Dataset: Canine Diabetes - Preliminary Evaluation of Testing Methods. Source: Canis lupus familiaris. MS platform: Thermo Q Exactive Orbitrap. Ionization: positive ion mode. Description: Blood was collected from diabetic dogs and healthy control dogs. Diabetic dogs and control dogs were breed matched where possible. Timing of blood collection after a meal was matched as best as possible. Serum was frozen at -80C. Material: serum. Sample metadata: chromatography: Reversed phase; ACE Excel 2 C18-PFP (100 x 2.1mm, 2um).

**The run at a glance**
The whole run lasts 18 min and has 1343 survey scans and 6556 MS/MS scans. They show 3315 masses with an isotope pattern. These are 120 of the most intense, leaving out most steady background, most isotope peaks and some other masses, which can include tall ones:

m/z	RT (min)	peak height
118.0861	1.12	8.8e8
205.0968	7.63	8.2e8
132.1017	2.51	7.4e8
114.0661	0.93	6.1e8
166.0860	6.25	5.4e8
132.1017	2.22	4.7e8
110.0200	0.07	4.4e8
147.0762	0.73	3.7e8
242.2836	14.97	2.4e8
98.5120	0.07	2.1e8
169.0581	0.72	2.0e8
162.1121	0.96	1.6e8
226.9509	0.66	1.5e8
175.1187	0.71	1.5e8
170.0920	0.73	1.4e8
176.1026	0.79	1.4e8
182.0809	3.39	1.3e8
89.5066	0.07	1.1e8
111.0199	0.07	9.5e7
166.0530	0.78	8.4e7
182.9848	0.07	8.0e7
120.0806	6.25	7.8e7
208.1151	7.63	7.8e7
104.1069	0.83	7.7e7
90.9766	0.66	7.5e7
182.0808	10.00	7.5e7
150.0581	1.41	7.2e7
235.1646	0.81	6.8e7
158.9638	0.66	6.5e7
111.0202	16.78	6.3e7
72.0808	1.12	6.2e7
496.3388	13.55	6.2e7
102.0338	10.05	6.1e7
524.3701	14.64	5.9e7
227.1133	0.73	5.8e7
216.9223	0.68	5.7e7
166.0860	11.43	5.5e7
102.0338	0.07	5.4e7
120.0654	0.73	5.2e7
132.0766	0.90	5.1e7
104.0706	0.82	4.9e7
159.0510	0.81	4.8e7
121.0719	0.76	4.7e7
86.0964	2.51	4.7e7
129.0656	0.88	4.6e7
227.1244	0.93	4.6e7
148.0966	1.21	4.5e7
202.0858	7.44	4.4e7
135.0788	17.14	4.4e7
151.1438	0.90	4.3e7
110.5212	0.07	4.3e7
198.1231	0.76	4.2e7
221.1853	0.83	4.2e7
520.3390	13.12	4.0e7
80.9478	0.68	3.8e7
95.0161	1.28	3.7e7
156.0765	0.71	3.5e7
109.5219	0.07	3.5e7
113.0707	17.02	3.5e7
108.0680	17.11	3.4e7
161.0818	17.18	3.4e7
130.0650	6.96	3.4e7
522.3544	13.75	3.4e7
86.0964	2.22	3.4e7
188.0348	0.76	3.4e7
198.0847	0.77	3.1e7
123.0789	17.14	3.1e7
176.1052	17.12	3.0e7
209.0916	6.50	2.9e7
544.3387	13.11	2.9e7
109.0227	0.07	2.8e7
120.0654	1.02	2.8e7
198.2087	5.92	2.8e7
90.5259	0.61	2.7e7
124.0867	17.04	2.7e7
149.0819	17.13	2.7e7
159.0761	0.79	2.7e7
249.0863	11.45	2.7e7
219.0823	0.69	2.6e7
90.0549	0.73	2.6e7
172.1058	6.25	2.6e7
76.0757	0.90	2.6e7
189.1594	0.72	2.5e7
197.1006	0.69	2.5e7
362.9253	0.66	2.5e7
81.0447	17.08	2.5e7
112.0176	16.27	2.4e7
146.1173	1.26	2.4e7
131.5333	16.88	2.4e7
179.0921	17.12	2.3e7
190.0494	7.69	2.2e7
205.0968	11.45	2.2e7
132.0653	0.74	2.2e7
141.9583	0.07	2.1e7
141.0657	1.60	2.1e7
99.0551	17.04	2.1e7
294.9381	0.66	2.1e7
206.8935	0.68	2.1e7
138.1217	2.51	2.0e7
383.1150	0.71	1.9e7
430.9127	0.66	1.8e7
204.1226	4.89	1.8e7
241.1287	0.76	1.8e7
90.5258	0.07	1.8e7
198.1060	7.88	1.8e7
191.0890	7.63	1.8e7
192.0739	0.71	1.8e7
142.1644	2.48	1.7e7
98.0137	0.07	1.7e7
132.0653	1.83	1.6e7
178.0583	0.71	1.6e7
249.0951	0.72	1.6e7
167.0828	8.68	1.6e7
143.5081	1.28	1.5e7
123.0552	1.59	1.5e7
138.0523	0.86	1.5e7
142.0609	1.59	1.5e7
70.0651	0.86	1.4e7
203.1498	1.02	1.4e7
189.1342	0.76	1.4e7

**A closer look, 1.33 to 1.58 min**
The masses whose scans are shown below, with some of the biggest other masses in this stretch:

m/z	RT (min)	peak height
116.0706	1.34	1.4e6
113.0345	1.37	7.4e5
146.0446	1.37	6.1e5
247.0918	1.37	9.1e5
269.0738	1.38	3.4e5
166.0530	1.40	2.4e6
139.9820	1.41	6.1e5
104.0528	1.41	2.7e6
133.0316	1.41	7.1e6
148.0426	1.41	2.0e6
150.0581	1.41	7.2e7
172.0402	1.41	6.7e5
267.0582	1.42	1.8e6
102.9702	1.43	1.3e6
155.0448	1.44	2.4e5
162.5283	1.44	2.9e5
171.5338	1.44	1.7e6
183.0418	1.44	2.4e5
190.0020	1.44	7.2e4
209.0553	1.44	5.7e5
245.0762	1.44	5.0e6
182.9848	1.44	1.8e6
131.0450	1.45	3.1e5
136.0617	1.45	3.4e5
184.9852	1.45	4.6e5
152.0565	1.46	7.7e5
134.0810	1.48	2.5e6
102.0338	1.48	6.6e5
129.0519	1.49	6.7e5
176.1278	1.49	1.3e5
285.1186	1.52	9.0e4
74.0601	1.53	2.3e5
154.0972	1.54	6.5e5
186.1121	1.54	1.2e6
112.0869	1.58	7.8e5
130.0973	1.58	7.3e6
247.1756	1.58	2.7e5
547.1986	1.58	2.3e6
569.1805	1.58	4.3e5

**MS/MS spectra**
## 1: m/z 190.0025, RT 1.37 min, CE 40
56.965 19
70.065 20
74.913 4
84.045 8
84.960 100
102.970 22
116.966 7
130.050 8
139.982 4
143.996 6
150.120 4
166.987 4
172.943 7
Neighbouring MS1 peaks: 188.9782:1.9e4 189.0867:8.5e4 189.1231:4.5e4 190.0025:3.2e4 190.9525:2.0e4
Reads as inorganic or metal-containing ion.

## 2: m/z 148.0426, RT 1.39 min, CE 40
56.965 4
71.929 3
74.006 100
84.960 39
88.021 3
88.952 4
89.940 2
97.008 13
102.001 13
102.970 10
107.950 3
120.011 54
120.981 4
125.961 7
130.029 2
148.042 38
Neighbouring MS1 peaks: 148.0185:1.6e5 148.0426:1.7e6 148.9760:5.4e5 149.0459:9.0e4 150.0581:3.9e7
[M+H-H2O]+ of C5H11NO3S; best candidate, uncertain: Methionine sulfoxide, C[S+]([O-])CCC(N)C(=O)O. Likely class: Carboxylic acids and derivatives. Another ion of the same compound would help confirm this.
Peaks: 148.042: precursor | 120.011: C3H6NO2S+ | 102.001: C3H4NOS+ | 74.006: C2H4NS+

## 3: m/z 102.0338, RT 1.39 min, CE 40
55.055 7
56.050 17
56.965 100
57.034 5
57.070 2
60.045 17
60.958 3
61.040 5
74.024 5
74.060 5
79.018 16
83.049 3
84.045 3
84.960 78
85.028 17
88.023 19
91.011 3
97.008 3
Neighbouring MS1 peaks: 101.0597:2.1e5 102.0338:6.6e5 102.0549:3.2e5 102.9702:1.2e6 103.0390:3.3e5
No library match. No confident formula. The spectrum may be mixed.

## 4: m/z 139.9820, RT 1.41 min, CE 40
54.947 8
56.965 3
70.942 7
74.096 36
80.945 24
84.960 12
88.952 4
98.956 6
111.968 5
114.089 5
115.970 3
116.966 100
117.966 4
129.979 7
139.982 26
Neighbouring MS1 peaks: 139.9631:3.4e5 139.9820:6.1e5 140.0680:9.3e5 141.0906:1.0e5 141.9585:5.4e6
Reads as inorganic or metal-containing ion. The spectrum may be mixed.

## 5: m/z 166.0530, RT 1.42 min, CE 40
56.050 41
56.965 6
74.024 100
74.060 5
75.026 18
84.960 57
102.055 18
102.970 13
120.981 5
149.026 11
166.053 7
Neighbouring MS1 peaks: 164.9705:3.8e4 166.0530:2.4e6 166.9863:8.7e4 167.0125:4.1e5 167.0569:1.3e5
Likely Methionine sulfoxide, C[S+]([O-])CCC(N)C(=O)O (C5H11NO3S, [M+H]+). Likely class: Carboxylic acids and derivatives.
Structure candidates for C5H11NO3S [M+H]+, most likely first: Methionine sulfoxide, C[S+]([O-])CCC(N)C(=O)O (0.80) | other (0.20)
Peaks: 166.053: precursor | 149.026: C5H9O3S+ | 102.055: C4H8NO2+ from *CCC(N)C(=O)O | 74.060: C3H8NO+ | 74.024: C2H4NO2+ | 56.050: C3H6N+

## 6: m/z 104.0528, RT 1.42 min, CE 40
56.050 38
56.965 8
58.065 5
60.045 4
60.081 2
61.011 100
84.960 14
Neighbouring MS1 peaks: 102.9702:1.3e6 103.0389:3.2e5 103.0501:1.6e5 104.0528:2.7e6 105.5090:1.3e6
Composition C4H10NS+; not identified further. Possibly formed in the source.
Peaks: 61.011: C2H5S+ | 58.065: C3H8N+ | 56.050: C3H6N+

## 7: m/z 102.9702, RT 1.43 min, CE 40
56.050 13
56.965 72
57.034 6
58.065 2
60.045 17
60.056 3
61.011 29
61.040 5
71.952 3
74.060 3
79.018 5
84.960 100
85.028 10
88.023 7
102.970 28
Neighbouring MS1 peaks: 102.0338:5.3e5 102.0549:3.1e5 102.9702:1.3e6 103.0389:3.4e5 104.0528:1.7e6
Reads as calcium adduct ion (CaCH3O3+).

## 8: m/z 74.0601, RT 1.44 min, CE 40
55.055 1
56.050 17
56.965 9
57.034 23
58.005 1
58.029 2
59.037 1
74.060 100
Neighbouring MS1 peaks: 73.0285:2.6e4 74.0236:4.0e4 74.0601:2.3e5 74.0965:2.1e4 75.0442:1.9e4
C3H8NO+; most likely C3H7NO as [M+H]+. No structure assigned.
Structure candidates for C3H7NO [M+H]+, most likely first: Aminoacetone, CC(=O)CN (0.43) | Propanamide, CCC(N)=O (0.04) | 3-Aminopropanal, NCCC=O (0.03) | other (0.50)
Peaks: 74.060: precursor | 58.029: C2H4NO+ | 57.034: C3H5O+ | 56.050: C3H6N+

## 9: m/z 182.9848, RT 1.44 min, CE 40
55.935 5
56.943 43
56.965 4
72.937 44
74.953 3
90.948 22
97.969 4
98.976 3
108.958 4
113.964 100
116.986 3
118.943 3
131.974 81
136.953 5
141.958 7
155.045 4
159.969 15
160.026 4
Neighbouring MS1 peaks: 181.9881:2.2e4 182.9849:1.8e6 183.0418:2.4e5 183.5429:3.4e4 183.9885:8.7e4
Reads as inorganic or metal-containing ion.

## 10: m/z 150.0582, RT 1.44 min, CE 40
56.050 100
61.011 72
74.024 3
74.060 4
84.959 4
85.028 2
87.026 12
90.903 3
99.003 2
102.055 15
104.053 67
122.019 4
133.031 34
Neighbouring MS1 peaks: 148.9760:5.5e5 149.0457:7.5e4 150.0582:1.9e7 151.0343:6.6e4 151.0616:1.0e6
Putatively Methionine (C5H11NO2S, [M+H]+): CSCCC(N)C(=O)O Isomers are not excluded. Class: Organic acids and derivatives / Carboxylic acids and derivatives.
Peaks: 133.031: C5H9O2S+ | 104.053: C4H10NS+ | 102.055: C4H8NO2+ | 87.026: C4H7S+ | 85.028: C4H5O2+ | 74.060: C3H8NO+ | 74.024: C2H4NO2+ | 61.011: C2H5S+ | 56.050: C3H6N+

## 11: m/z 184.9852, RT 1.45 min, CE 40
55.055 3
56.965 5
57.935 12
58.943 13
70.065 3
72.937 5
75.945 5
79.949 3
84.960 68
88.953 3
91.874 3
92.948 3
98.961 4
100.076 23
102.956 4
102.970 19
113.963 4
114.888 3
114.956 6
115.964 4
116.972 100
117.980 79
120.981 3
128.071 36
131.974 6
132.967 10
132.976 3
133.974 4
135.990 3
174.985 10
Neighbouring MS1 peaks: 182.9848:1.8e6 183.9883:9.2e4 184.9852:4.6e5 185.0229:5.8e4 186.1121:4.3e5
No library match. No confident formula.

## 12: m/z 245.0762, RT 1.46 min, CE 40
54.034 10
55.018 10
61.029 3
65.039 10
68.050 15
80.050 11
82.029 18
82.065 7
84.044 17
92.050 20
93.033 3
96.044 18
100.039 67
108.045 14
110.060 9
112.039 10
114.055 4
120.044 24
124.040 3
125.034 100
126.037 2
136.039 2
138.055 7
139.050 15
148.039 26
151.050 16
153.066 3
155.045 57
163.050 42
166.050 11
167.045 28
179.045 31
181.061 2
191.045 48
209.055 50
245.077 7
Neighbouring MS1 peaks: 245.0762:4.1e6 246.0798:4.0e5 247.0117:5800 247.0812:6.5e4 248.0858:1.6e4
Level 3: C9H12N2O6 | [M+H]+ | Pseudouridine or isomer | OCC1OC(c2cnc(O)nc2O)C(O)C1O. (Nucleoside and nucleotide analogues).
Peaks: 245.077: precursor | 191.045: C9H7N2O3+ | 181.061: C8H9N2O3+ | 179.045: C8H7N2O3+ | 167.045: C7H7N2O3+ | 166.050: C8H8NO3+ | 163.050: C8H7N2O2+ | 155.045: C6H7N2O3+ | 151.050: C7H7N2O2+ | 148.039: C8H6NO2+ | 139.050: C6H7N2O2+ | 138.055: C7H8NO2+ | 136.039: C7H6NO2+ | 125.034: C5H5N2O2+ | 124.040: C6H6NO2+ | 120.044: C7H6NO+ | 112.039: C5H6NO2+ | 110.060: C6H8NO+ | 108.045: C6H6NO+ | 96.044: C5H6NO+ | 92.050: C6H6N+ | 84.044: C4H6NO+ | 82.065: C5H8N+ | 82.029: C4H4NO+ | 80.050: C5H6N+ | 68.050: C4H6N+ | 61.029: C2H5O2+ | 55.018: C3H3O+ | 54.034: C3H4N+

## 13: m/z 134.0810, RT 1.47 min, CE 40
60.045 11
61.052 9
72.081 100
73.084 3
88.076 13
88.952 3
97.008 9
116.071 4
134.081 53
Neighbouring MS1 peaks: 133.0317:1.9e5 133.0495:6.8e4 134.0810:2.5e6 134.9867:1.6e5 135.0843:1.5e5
C5H12NO3+; most likely C5H11NO3 as [M+H]+. No structure assigned.
Peaks: 134.081: precursor | 116.071: C5H10NO2+ | 88.076: C4H10NO+ | 72.081: C4H10N+ | 60.045: C2H6NO+

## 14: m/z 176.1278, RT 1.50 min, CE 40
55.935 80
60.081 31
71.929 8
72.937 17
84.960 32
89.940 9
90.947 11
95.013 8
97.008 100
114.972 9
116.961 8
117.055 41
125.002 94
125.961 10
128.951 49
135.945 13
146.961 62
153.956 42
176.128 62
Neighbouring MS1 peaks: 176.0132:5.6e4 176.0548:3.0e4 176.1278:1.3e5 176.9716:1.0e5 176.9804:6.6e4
Best ion formula, uncertain: C8H18NO3+. Some main peaks are unassigned, so the spectrum may be mixed.

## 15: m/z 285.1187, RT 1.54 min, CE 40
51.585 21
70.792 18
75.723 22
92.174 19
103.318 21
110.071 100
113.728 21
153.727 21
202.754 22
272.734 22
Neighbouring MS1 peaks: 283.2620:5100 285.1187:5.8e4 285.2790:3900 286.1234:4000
Best ion formula, uncertain: C11H17N4O5+. This scan alone may not settle the call. Some main peaks are unassigned, so the spectrum may be mixed.

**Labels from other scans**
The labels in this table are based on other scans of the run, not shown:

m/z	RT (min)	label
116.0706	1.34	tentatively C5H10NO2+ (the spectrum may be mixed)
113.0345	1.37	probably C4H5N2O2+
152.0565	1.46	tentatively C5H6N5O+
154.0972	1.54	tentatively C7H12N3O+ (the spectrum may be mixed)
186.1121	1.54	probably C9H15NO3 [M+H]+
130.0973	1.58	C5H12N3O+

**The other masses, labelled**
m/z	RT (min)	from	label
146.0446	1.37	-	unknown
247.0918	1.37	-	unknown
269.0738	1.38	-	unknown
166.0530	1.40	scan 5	likely Methionine sulfoxide, C5H11NO3S [M+H]+
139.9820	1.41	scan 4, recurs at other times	probably an inorganic or metal-containing ion (perhaps background, or a peak's tail)
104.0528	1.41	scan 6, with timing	C4H10NS+, probably an in-source fragment of the molecule that gives 150.0581 (putatively Methionine)
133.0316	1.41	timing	probably [M+H-NH3]+ of the molecule that gives 150.0581 (putatively Methionine)
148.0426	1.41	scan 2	tentatively Methionine sulfoxide, C5H11NO3S [M+H-H2O]+
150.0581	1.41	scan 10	putatively Methionine, C5H11NO2S [M+H]+
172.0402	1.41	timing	probably [M+Na]+ of the molecule that gives 150.0581 (putatively Methionine)
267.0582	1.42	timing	probably [M+Na]+ of the molecule that gives 245.0762 (tentatively Pseudouridine or an isomer)
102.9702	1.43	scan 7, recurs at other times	probably a calcium adduct ion (perhaps background, or a peak's tail)
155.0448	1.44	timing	probably an in-source fragment of the molecule that gives 245.0762 (tentatively Pseudouridine or an isomer)
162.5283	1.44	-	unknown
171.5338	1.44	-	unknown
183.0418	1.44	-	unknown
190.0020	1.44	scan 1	probably an inorganic or metal-containing ion
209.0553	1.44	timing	probably [M+H-2H2O]+ of the molecule that gives 245.0762 (tentatively Pseudouridine or an isomer)
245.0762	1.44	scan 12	tentatively Pseudouridine or an isomer, C9H12N2O6 [M+H]+
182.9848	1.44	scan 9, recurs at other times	probably an inorganic or metal-containing ion (perhaps background, or a peak's tail)
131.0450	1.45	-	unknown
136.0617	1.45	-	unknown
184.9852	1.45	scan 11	unknown
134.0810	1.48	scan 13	probably C5H11NO3 [M+H]+
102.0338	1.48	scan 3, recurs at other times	unknown (perhaps background, or a peak's tail)
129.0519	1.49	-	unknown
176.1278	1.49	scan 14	tentatively C8H18NO3+ (the spectrum may be mixed)
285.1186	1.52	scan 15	tentatively C11H17N4O5+ (the spectrum may be mixed)
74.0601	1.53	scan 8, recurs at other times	probably C3H7NO [M+H]+ (perhaps background, or a peak's tail)
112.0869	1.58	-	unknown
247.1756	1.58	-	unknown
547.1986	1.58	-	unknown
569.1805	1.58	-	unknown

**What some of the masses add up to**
- At 1.41 min, 4 masses probably come from one molecule, putatively Methionine (C5H11NO2S): 150.0581 [M+H]+, 172.0402 [M+Na]+, 133.0316 [M+H-NH3]+ and 104.0528 fragment.
- At 1.44 min, 4 masses probably come from one molecule, tentatively Pseudouridine or an isomer (C9H12N2O6): 245.0762 [M+H]+, 267.0582 [M+Na]+, 209.0553 [M+H-2H2O]+ and 155.0448 fragment.